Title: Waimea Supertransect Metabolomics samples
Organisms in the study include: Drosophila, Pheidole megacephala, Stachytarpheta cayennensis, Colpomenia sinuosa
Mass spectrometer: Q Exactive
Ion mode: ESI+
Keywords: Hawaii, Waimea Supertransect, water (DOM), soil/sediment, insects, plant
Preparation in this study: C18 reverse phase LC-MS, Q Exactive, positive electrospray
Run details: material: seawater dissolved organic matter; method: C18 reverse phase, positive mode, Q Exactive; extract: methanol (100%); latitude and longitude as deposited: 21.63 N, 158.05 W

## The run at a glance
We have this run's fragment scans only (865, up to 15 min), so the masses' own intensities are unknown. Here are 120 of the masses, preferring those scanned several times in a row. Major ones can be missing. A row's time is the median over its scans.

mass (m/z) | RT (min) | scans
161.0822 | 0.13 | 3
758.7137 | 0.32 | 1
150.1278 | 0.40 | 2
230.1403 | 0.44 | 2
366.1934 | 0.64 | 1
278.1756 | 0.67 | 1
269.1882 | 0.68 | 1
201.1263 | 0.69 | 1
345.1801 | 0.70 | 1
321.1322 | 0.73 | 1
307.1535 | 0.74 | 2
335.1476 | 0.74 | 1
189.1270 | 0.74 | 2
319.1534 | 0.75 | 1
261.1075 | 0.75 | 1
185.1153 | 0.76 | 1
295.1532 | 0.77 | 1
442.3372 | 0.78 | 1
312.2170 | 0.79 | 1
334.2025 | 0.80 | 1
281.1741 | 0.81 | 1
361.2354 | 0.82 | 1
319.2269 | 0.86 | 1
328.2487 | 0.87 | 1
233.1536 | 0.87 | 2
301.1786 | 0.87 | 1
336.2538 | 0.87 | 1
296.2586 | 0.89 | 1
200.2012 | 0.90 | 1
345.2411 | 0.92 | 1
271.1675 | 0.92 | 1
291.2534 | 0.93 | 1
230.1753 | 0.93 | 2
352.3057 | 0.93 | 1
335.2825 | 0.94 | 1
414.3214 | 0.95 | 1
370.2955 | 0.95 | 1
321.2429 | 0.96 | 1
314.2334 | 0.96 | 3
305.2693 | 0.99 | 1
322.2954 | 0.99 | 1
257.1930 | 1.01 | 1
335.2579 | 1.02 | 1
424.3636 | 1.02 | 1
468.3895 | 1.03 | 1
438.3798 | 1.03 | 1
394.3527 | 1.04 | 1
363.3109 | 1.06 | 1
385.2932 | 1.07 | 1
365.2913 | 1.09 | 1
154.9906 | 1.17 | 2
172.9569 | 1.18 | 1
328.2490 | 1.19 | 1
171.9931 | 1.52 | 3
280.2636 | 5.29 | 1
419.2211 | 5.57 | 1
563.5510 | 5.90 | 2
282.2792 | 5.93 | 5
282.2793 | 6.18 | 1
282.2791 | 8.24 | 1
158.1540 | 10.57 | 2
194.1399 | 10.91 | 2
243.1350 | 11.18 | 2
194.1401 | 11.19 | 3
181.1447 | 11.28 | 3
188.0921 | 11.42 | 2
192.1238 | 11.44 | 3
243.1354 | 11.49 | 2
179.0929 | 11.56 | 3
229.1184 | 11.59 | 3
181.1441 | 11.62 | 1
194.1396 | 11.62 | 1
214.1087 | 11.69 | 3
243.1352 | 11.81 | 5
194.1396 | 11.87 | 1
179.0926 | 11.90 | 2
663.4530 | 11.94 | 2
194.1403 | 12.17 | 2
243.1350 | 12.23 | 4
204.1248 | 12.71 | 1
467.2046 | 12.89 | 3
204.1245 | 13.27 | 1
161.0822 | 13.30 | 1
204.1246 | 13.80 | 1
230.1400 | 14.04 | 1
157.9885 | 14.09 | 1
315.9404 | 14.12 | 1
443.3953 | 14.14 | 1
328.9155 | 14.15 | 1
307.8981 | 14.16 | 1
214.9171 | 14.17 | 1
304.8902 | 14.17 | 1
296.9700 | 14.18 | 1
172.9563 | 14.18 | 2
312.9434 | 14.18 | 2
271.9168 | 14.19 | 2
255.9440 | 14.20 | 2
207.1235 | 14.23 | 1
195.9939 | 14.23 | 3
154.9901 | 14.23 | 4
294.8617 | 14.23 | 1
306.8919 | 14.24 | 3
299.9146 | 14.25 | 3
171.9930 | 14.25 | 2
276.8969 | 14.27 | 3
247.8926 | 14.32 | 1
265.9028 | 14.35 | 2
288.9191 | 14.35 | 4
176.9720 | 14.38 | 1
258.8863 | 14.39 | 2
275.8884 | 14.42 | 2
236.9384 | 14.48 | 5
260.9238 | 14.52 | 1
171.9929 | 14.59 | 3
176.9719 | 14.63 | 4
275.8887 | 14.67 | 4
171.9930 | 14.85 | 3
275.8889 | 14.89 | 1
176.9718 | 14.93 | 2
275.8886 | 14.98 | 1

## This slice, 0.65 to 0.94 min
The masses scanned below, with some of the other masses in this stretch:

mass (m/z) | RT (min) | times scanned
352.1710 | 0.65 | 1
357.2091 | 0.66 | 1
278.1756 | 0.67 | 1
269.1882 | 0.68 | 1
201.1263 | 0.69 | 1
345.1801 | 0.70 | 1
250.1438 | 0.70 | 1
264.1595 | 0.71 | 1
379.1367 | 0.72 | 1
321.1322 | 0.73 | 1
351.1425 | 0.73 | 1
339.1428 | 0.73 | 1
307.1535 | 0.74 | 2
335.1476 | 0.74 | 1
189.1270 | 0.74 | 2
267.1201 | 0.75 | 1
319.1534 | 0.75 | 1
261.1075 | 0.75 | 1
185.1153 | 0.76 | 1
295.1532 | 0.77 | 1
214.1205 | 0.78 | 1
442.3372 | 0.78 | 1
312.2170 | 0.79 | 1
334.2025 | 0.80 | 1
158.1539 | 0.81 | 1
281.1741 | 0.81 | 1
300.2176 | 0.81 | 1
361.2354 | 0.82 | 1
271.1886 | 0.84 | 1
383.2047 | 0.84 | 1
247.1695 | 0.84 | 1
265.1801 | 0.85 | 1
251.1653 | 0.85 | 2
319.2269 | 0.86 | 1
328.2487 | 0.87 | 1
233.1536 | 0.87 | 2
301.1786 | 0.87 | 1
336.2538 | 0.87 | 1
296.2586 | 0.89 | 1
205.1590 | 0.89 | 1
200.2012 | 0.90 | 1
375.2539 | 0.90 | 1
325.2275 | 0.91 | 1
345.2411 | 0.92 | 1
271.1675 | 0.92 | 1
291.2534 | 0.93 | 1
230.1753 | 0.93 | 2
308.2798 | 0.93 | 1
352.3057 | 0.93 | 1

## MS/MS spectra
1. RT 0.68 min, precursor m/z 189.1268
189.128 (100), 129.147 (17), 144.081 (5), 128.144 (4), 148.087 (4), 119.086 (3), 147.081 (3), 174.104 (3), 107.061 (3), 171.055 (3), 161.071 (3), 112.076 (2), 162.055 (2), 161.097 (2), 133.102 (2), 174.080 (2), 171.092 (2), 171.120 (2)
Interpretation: Best ion formula, uncertain: C13H17O+.

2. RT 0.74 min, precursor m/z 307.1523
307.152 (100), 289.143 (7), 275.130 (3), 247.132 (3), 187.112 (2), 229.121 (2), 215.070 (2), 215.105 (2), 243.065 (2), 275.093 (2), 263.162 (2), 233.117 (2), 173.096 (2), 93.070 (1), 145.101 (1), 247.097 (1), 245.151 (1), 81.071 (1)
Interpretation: Neutral losses: H2O to 289.143, CO2 to 263.162, C2H4O2 to 247.132, C6H10O5 to 145.101. By mass alone: 145.101 C11H13+, 93.070 C7H9+, 81.071 C6H9+. No confident formula. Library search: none.

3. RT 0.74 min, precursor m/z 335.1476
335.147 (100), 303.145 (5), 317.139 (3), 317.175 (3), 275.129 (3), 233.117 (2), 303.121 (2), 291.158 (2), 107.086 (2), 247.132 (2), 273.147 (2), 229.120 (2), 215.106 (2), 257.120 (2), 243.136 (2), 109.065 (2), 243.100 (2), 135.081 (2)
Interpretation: Neutral losses: H2O to 317.139, CO2 to 291.158, C2H4O2 to 275.129. By mass alone: 107.086 C8H11+. No confident formula. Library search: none.

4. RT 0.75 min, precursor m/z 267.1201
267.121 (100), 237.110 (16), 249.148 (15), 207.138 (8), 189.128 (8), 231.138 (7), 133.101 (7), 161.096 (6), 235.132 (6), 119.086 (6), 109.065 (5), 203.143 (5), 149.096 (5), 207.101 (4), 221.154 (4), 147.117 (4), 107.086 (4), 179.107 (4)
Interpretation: Best ion formula, uncertain: C12H20NaO5+.
Peak assignments: 107.086 = C8H11+; 109.065 = C7H9O+; 119.086 = C9H11+; 133.101 = C10H13+; 147.117 = C11H15+; 149.096 = C10H13O+; 161.096 = C11H13O+; 179.107 = C11H15O2+; 237.110 = C11H18NaO4+ (CH2O lost); 267.121 = precursor

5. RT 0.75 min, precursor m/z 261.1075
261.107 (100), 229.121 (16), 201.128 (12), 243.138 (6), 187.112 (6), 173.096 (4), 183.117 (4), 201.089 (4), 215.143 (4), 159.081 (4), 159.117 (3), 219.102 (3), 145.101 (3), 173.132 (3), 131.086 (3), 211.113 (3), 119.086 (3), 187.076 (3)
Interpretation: By mass alone: 145.101 C11H13+, 131.086 C10H11+, 119.086 C9H11+. No confident formula. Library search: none.

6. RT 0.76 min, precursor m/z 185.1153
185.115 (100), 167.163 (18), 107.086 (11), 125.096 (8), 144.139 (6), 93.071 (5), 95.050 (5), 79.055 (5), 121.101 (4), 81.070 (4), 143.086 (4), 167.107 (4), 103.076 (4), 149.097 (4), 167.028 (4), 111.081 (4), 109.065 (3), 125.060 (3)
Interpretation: No confident formula. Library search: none.

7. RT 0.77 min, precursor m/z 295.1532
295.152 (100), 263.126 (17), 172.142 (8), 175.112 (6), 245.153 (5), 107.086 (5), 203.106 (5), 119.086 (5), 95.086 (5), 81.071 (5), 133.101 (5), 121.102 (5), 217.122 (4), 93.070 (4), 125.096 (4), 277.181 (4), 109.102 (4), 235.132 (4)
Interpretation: Neutral losses: C6H10O5 to 133.101. By mass alone: 133.101 C10H13+, 121.102 C9H13+, 119.086 C9H11+, 109.102 C8H13+, 107.086 C8H11+, 95.086 C7H11+, 93.070 C7H9+, 81.071 C6H9+. No confident formula. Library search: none.

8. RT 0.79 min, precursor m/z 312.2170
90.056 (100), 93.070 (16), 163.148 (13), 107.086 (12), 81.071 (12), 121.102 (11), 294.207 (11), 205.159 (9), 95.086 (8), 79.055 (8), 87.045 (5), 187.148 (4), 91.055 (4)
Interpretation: Ion C17H30NO4+, likely [M+H]+ of C17H29NO4; structure open. Likely class: Carboxylic acids and derivatives.
Peak assignments: 79.055 = C6H7+; 81.071 = C6H9+; 87.045 = C4H7O2+; 90.056 = C3H8NO2+; 91.055 = C7H7+; 93.070 = C7H9+; 95.086 = C7H11+; 107.086 = C8H11+; 121.102 = C9H13+; 163.148 = C12H19+; 187.148 = C14H19+; 205.159 = C14H21O+; 294.207 = C17H28NO3+ (H2O lost)

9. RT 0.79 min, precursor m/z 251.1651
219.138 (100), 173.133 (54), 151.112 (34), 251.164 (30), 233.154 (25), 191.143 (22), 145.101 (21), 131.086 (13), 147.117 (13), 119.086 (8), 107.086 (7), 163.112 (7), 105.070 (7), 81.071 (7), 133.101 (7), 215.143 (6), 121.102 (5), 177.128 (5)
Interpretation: Ion C15H23O3+, likely [M+H]+ of C15H22O3; structure open.
Peak assignments: 81.071 = C6H9+; 105.070 = C8H9+; 107.086 = C8H11+; 119.086 = C9H11+; 121.102 = C9H13+; 131.086 = C10H11+; 133.101 = C10H13+; 145.101 = C11H13+; 147.117 = C11H15+; 151.112 = C10H15O+; 163.112 = C11H15O+ (C4H8O2 lost); 173.133 = C13H17+ (C2H6O3 lost); 177.128 = C12H17O+ (C3H6O2 lost); 191.143 = C13H19O+ (C2H4O2 lost); 215.143 = C15H19O+ (2 H2O lost); 219.138 = C14H19O2+ (CH4O lost); 233.154 = C15H21O2+ (H2O lost); 251.164 = precursor

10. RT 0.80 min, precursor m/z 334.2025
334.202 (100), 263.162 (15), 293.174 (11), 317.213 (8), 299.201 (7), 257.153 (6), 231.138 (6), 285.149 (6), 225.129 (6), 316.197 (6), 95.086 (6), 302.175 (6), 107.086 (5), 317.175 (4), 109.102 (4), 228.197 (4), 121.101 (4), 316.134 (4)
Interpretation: Best ion formula, uncertain: C19H28NO4+. A better scan would help confirm this.
Peak assignments: 95.086 = C7H11+; 107.086 = C8H11+; 109.102 = C8H13+; 121.101 = C9H13+; 225.129 = C16H17O+; 231.138 = C15H19O2+; 257.153 = C17H21O2+ (C2H7NO2 lost); 285.149 = C18H21O3+; 293.174 = C17H25O4+ (C2H3N lost); 302.175 = C18H24NO3+ (CH4O lost); 317.175 = C19H25O4+ (NH3 lost); 334.202 = precursor

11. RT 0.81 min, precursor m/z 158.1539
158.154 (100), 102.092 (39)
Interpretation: Ion C9H20NO+, likely [M+H]+ of C9H19NO; structure open.
Peak assignments: 102.092 = C5H12NO+ (C4H8 lost); 158.154 = precursor
Structure candidates for C9H19NO [M+H]+, most likely first: N-(2-methylpropyl)pentanamide, CCCCC(=O)NCC(C)C, p=15%; tert-butyl 2,2-dimethylpropanimidate, CC(C)(C)OC(=N)C(C)(C)C, p=3%; none of these, p=82%

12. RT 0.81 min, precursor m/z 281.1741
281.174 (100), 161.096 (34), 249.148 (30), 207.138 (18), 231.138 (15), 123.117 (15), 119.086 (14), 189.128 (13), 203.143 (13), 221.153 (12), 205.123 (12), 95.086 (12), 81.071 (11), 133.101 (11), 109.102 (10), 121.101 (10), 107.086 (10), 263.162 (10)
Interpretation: Composition C16H25O4+; not identified further.
Peak assignments: 81.071 = C6H9+; 95.086 = C7H11+; 107.086 = C8H11+; 109.102 = C8H13+; 119.086 = C9H11+; 121.101 = C9H13+; 123.117 = C9H15+; 133.101 = C10H13+; 161.096 = C11H13O+; 189.128 = C13H17O+ (C3H8O3 lost); 203.143 = C14H19O+ (C2H6O3 lost); 205.123 = C13H17O2+ (C3H8O2 lost); 207.138 = C13H19O2+ (C3H6O2 lost); 221.153 = C14H21O2+ (C2H4O2 lost); 231.138 = C15H19O2+; 281.174 = precursor

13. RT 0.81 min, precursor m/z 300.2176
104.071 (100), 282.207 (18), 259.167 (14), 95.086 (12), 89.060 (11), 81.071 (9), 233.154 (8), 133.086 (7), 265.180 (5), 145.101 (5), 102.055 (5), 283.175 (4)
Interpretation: Ion C16H30NO4+, likely [M+H]+ of C16H29NO4; structure open.
Peak assignments: 81.071 = C6H9+; 95.086 = C7H11+; 102.055 = C4H8NO2+; 104.071 = C4H10NO2+; 145.101 = C11H13+; 233.154 = C15H21O2+; 265.180 = C16H25O3+ (H2O + NH3 lost); 282.207 = C16H28NO3+ (H2O lost)

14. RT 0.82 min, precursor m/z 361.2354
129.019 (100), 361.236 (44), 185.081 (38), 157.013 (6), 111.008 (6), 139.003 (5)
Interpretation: Ion C20H34NaO4+, likely [M+Na]+ of C20H34O4; structure open. A better scan would help confirm this.
Peak assignments: 111.008 = C5H3O3+; 129.019 = C5H5O4+; 185.081 = C9H13O4+; 361.236 = precursor

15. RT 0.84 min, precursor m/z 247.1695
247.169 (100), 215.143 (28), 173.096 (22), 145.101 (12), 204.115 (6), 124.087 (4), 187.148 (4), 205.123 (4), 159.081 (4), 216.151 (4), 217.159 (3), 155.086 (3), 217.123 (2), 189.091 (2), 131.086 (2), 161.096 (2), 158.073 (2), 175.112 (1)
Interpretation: Composition C16H23O2+; not identified further.
Peak assignments: 131.086 = C10H11+; 145.101 = C11H13+; 159.081 = C11H11O+ (C5H12O lost); 161.096 = C11H13O+ (C5H10O lost); 173.096 = C12H13O+ (C4H10O lost); 175.112 = C12H15O+ (C4H8O lost); 187.148 = C14H19+ (C2H4O2 lost); 189.091 = C12H13O2+ (C4H10 lost); 204.115 = C13H16O2+•; 205.123 = C13H17O2+ (C3H6 lost); 215.143 = C15H19O+ (CH4O lost); 216.151 = C15H20O+•; 217.123 = C14H17O2+ (C2H6 lost); 217.159 = C15H21O+ (CH2O lost); 247.169 = precursor
Structure candidates for C16H22O2 [M+H]+, most likely first: Argentone, COC1=CC2(C)CCC(C(C)C)=CC2=C(C)C1=O, p=21%; none of these, p=79%

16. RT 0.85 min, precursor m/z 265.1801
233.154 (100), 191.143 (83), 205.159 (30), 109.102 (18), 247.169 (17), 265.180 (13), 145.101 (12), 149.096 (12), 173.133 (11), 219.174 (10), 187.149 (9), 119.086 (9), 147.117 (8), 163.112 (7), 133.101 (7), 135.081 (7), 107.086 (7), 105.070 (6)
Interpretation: Ion C16H25O3+, likely [M+H]+ of C16H24O3; structure open.
Peak assignments: 105.070 = C8H9+; 107.086 = C8H11+; 109.102 = C8H13+; 119.086 = C9H11+; 133.101 = C10H13+; 135.081 = C9H11O+; 145.101 = C11H13+; 147.117 = C11H15+; 149.096 = C10H13O+; 163.112 = C11H15O+; 173.133 = C13H17+ (C3H8O3 lost); 187.149 = C14H19+ (C2H6O3 lost); 191.143 = C13H19O+ (C3H6O2 lost); 205.159 = C14H21O+ (C2H4O2 lost); 219.174 = C15H23O+ (CH2O2 lost); 233.154 = C15H21O2+ (CH4O lost); 247.169 = C16H23O2+ (H2O lost); 265.180 = precursor

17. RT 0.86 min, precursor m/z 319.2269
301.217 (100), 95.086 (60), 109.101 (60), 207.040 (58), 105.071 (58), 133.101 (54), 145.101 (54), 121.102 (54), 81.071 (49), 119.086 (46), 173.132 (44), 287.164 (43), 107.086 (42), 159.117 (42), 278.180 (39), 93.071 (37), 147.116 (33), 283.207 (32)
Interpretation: Composition C20H31O3+; not identified further.
Peak assignments: 81.071 = C6H9+; 93.071 = C7H9+; 95.086 = C7H11+; 105.071 = C8H9+; 107.086 = C8H11+; 109.101 = C8H13+; 119.086 = C9H11+; 121.102 = C9H13+; 133.101 = C10H13+; 145.101 = C11H13+; 159.117 = C12H15+; 173.132 = C13H17+; 283.207 = C20H27O+ (2 H2O lost); 301.217 = C20H29O2+ (H2O lost)

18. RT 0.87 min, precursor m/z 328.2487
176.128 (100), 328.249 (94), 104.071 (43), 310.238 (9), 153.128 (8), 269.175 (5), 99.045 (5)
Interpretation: Ion C18H34NO4+, likely [M]+ of C18H34NO4; structure open.
Peak assignments: 99.045 = C5H7O2+; 104.071 = C4H10NO2+; 153.128 = C10H17O+; 176.128 = C8H18NO3+; 269.175 = C15H25O4+ (C3H9N lost); 310.238 = C18H32NO3+ (H2O lost); 328.249 = precursor
Structure candidates for C18H34NO4 [M]+, most likely first: CCCCCCCC=CC(=O)OC(CC[N+](C)(C)C)CC(=O)O (in silico), p=19%; none of these, p=81%

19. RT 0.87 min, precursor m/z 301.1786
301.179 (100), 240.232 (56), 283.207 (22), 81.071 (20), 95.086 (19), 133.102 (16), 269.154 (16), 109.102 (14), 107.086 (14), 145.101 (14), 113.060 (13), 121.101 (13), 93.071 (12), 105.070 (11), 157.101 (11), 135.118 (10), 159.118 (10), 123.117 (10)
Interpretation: Best ion formula, uncertain: C19H25O3+. May be an in-source fragment.
Peak assignments: 81.071 = C6H9+; 93.071 = C7H9+; 95.086 = C7H11+; 105.070 = C8H9+; 107.086 = C8H11+; 109.102 = C8H13+; 113.060 = C6H9O2+; 121.101 = C9H13+; 123.117 = C9H15+; 133.102 = C10H13+; 135.118 = C10H15+; 145.101 = C11H13+; 157.101 = C12H13+; 159.118 = C12H15+; 269.154 = C18H21O2+ (CH4O lost); 301.179 = precursor

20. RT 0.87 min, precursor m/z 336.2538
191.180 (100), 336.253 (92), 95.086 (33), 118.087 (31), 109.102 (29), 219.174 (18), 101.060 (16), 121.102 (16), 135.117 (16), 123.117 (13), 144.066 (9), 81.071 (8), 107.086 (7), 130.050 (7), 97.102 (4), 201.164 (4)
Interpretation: Composition C20H34NO3+; not identified further.
Peak assignments: 81.071 = C6H9+; 95.086 = C7H11+; 97.102 = C7H13+; 101.060 = C5H9O2+; 107.086 = C8H11+; 109.102 = C8H13+; 118.087 = C5H12NO2+; 121.102 = C9H13+; 123.117 = C9H15+; 130.050 = C5H8NO3+; 135.117 = C10H15+; 144.066 = C6H10NO3+; 191.180 = C14H23+; 201.164 = C15H21+; 219.174 = C15H23O+; 336.253 = precursor

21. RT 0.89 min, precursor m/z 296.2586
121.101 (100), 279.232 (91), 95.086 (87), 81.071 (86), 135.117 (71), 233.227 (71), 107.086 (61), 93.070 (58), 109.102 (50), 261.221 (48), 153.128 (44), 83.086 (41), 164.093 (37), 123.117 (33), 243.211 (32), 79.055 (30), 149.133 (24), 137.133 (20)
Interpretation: Composition C18H34NO2+; not identified further.
Peak assignments: 79.055 = C6H7+; 81.071 = C6H9+; 83.086 = C6H11+; 93.070 = C7H9+; 95.086 = C7H11+; 107.086 = C8H11+; 109.102 = C8H13+; 121.101 = C9H13+; 123.117 = C9H15+; 135.117 = C10H15+; 137.133 = C10H17+; 149.133 = C11H17+; 153.128 = C10H17O+; 233.227 = C17H29+ (CH5NO2 lost); 243.211 = C18H27+ (2 H2O + NH3 lost); 261.221 = C18H29O+ (H2O + NH3 lost); 279.232 = C18H31O2+ (NH3 lost)

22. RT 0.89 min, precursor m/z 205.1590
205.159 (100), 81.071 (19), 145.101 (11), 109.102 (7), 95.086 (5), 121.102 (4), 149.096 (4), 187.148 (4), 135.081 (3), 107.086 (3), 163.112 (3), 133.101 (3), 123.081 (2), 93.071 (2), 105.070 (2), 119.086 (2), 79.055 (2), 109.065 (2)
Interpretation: Composition C14H21O+; not identified further.
Peak assignments: 79.055 = C6H7+; 81.071 = C6H9+; 93.071 = C7H9+; 95.086 = C7H11+; 105.070 = C8H9+; 107.086 = C8H11+ (C6H10O lost); 109.065 = C7H9O+ (C7H12 lost); 109.102 = C8H13+ (C6H8O lost); 119.086 = C9H11+ (C5H10O lost); 121.102 = C9H13+ (C5H8O lost); 123.081 = C8H11O+ (C6H10 lost); 133.101 = C10H13+ (C4H8O lost); 135.081 = C9H11O+ (C5H10 lost); 145.101 = C11H13+ (C3H8O lost); 149.096 = C10H13O+ (C4H8 lost); 163.112 = C11H15O+ (C3H6 lost); 187.148 = C14H19+ (H2O lost); 205.159 = precursor

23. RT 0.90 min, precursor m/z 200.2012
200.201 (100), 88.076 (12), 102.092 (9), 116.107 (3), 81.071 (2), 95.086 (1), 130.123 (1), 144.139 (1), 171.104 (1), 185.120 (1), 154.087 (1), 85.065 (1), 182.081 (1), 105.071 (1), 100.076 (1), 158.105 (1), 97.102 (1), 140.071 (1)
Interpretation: [M+H]+ of C12H25NO; a weak lead is Dodecanamide, CCCCCCCCCCCC(N)=O or something close to it.
Peak assignments: 81.071 = C6H9+; 85.065 = C5H9O+; 88.076 = C4H10NO+; 95.086 = C7H11+; 97.102 = C7H13+; 100.076 = C5H10NO+; 102.092 = C5H12NO+ (C7H14 lost); 116.107 = C6H14NO+ (C6H12 lost); 130.123 = C7H16NO+ (C5H10 lost); 144.139 = C8H18NO+ (C4H8 lost); 200.201 = precursor

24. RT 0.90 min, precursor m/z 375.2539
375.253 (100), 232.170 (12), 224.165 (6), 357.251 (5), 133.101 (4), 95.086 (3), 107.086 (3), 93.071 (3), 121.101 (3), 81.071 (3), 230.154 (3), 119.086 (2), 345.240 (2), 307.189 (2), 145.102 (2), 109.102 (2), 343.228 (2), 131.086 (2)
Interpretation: Composition C23H35O4+; not identified further.
Peak assignments: 81.071 = C6H9+; 93.071 = C7H9+; 95.086 = C7H11+; 107.086 = C8H11+; 109.102 = C8H13+; 119.086 = C9H11+; 121.101 = C9H13+; 131.086 = C10H11+; 133.101 = C10H13+; 145.102 = C11H13+; 343.228 = C22H31O3+ (CH4O lost); 375.253 = precursor

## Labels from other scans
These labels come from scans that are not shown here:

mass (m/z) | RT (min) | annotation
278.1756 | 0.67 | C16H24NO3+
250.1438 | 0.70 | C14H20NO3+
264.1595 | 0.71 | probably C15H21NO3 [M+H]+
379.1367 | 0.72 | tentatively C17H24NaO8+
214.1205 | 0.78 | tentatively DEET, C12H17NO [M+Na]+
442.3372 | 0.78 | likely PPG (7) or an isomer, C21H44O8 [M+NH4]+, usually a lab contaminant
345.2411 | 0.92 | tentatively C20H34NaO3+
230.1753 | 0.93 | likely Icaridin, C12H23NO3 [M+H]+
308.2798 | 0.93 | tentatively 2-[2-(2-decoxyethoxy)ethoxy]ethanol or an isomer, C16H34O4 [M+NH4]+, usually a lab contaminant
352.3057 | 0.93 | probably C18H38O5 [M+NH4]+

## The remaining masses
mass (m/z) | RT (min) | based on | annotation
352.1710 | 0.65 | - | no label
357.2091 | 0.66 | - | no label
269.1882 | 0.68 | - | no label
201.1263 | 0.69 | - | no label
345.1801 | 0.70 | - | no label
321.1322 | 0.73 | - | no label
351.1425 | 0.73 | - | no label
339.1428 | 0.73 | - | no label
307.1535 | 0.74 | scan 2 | no label
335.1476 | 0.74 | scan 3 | no label
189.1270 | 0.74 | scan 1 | tentatively C13H17O+
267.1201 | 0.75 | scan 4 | tentatively C12H20NaO5+
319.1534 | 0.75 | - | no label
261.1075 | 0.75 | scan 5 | no label
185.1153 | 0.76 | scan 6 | no label
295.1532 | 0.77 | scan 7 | no label
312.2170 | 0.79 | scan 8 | probably C17H29NO4 [M+H]+
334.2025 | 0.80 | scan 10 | tentatively C19H28NO4+
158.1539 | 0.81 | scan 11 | probably C9H19NO [M+H]+
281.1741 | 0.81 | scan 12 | C16H25O4+
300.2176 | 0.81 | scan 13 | probably C16H29NO4 [M+H]+
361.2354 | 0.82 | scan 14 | probably C20H34O4 [M+Na]+
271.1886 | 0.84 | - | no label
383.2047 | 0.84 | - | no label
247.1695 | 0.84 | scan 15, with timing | probably [M+H-H2O]+ of the molecule that gives 265.1801 (C16H24O3)
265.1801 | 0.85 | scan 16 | probably C16H24O3 [M+H]+
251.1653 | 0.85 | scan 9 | probably C15H22O3 [M+H]+
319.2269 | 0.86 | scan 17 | C20H31O3+
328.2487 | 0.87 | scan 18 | probably C18H34NO4 [M]+
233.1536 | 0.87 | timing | probably [M+H-H2O]+ of the molecule that gives 251.1653 (C15H22O3)
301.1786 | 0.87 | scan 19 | tentatively C19H25O3+
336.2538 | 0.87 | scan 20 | C20H34NO3+
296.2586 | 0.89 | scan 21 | C18H34NO2+
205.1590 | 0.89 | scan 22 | C14H21O+
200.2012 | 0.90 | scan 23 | tentatively Dodecanamide or an isomer, C12H25NO [M+H]+, usually a lab contaminant
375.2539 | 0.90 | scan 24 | C23H35O4+
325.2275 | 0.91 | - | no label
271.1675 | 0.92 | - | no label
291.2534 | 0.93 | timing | probably [M+H]+ of the molecule that gives 308.2798 (tentatively 2-[2-(2-decoxyethoxy)ethoxy]ethanol or an isomer), usually a lab contaminant

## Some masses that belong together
- At 0.85 min, 2 masses probably come from one molecule, C16H24O3: 265.1801 [M+H]+ and 247.1695 [M+H-H2O]+.
- At 0.85 min, 2 masses probably come from one molecule, C15H22O3: 251.1653 [M+H]+ and 233.1536 [M+H-H2O]+.
- At 0.93 min, 2 masses probably come from one molecule, tentatively 2-[2-(2-decoxyethoxy)ethoxy]ethanol or an isomer (C16H34O4), usually a lab contaminant: 308.2798 [M+NH4]+ and 291.2534 [M+H]+.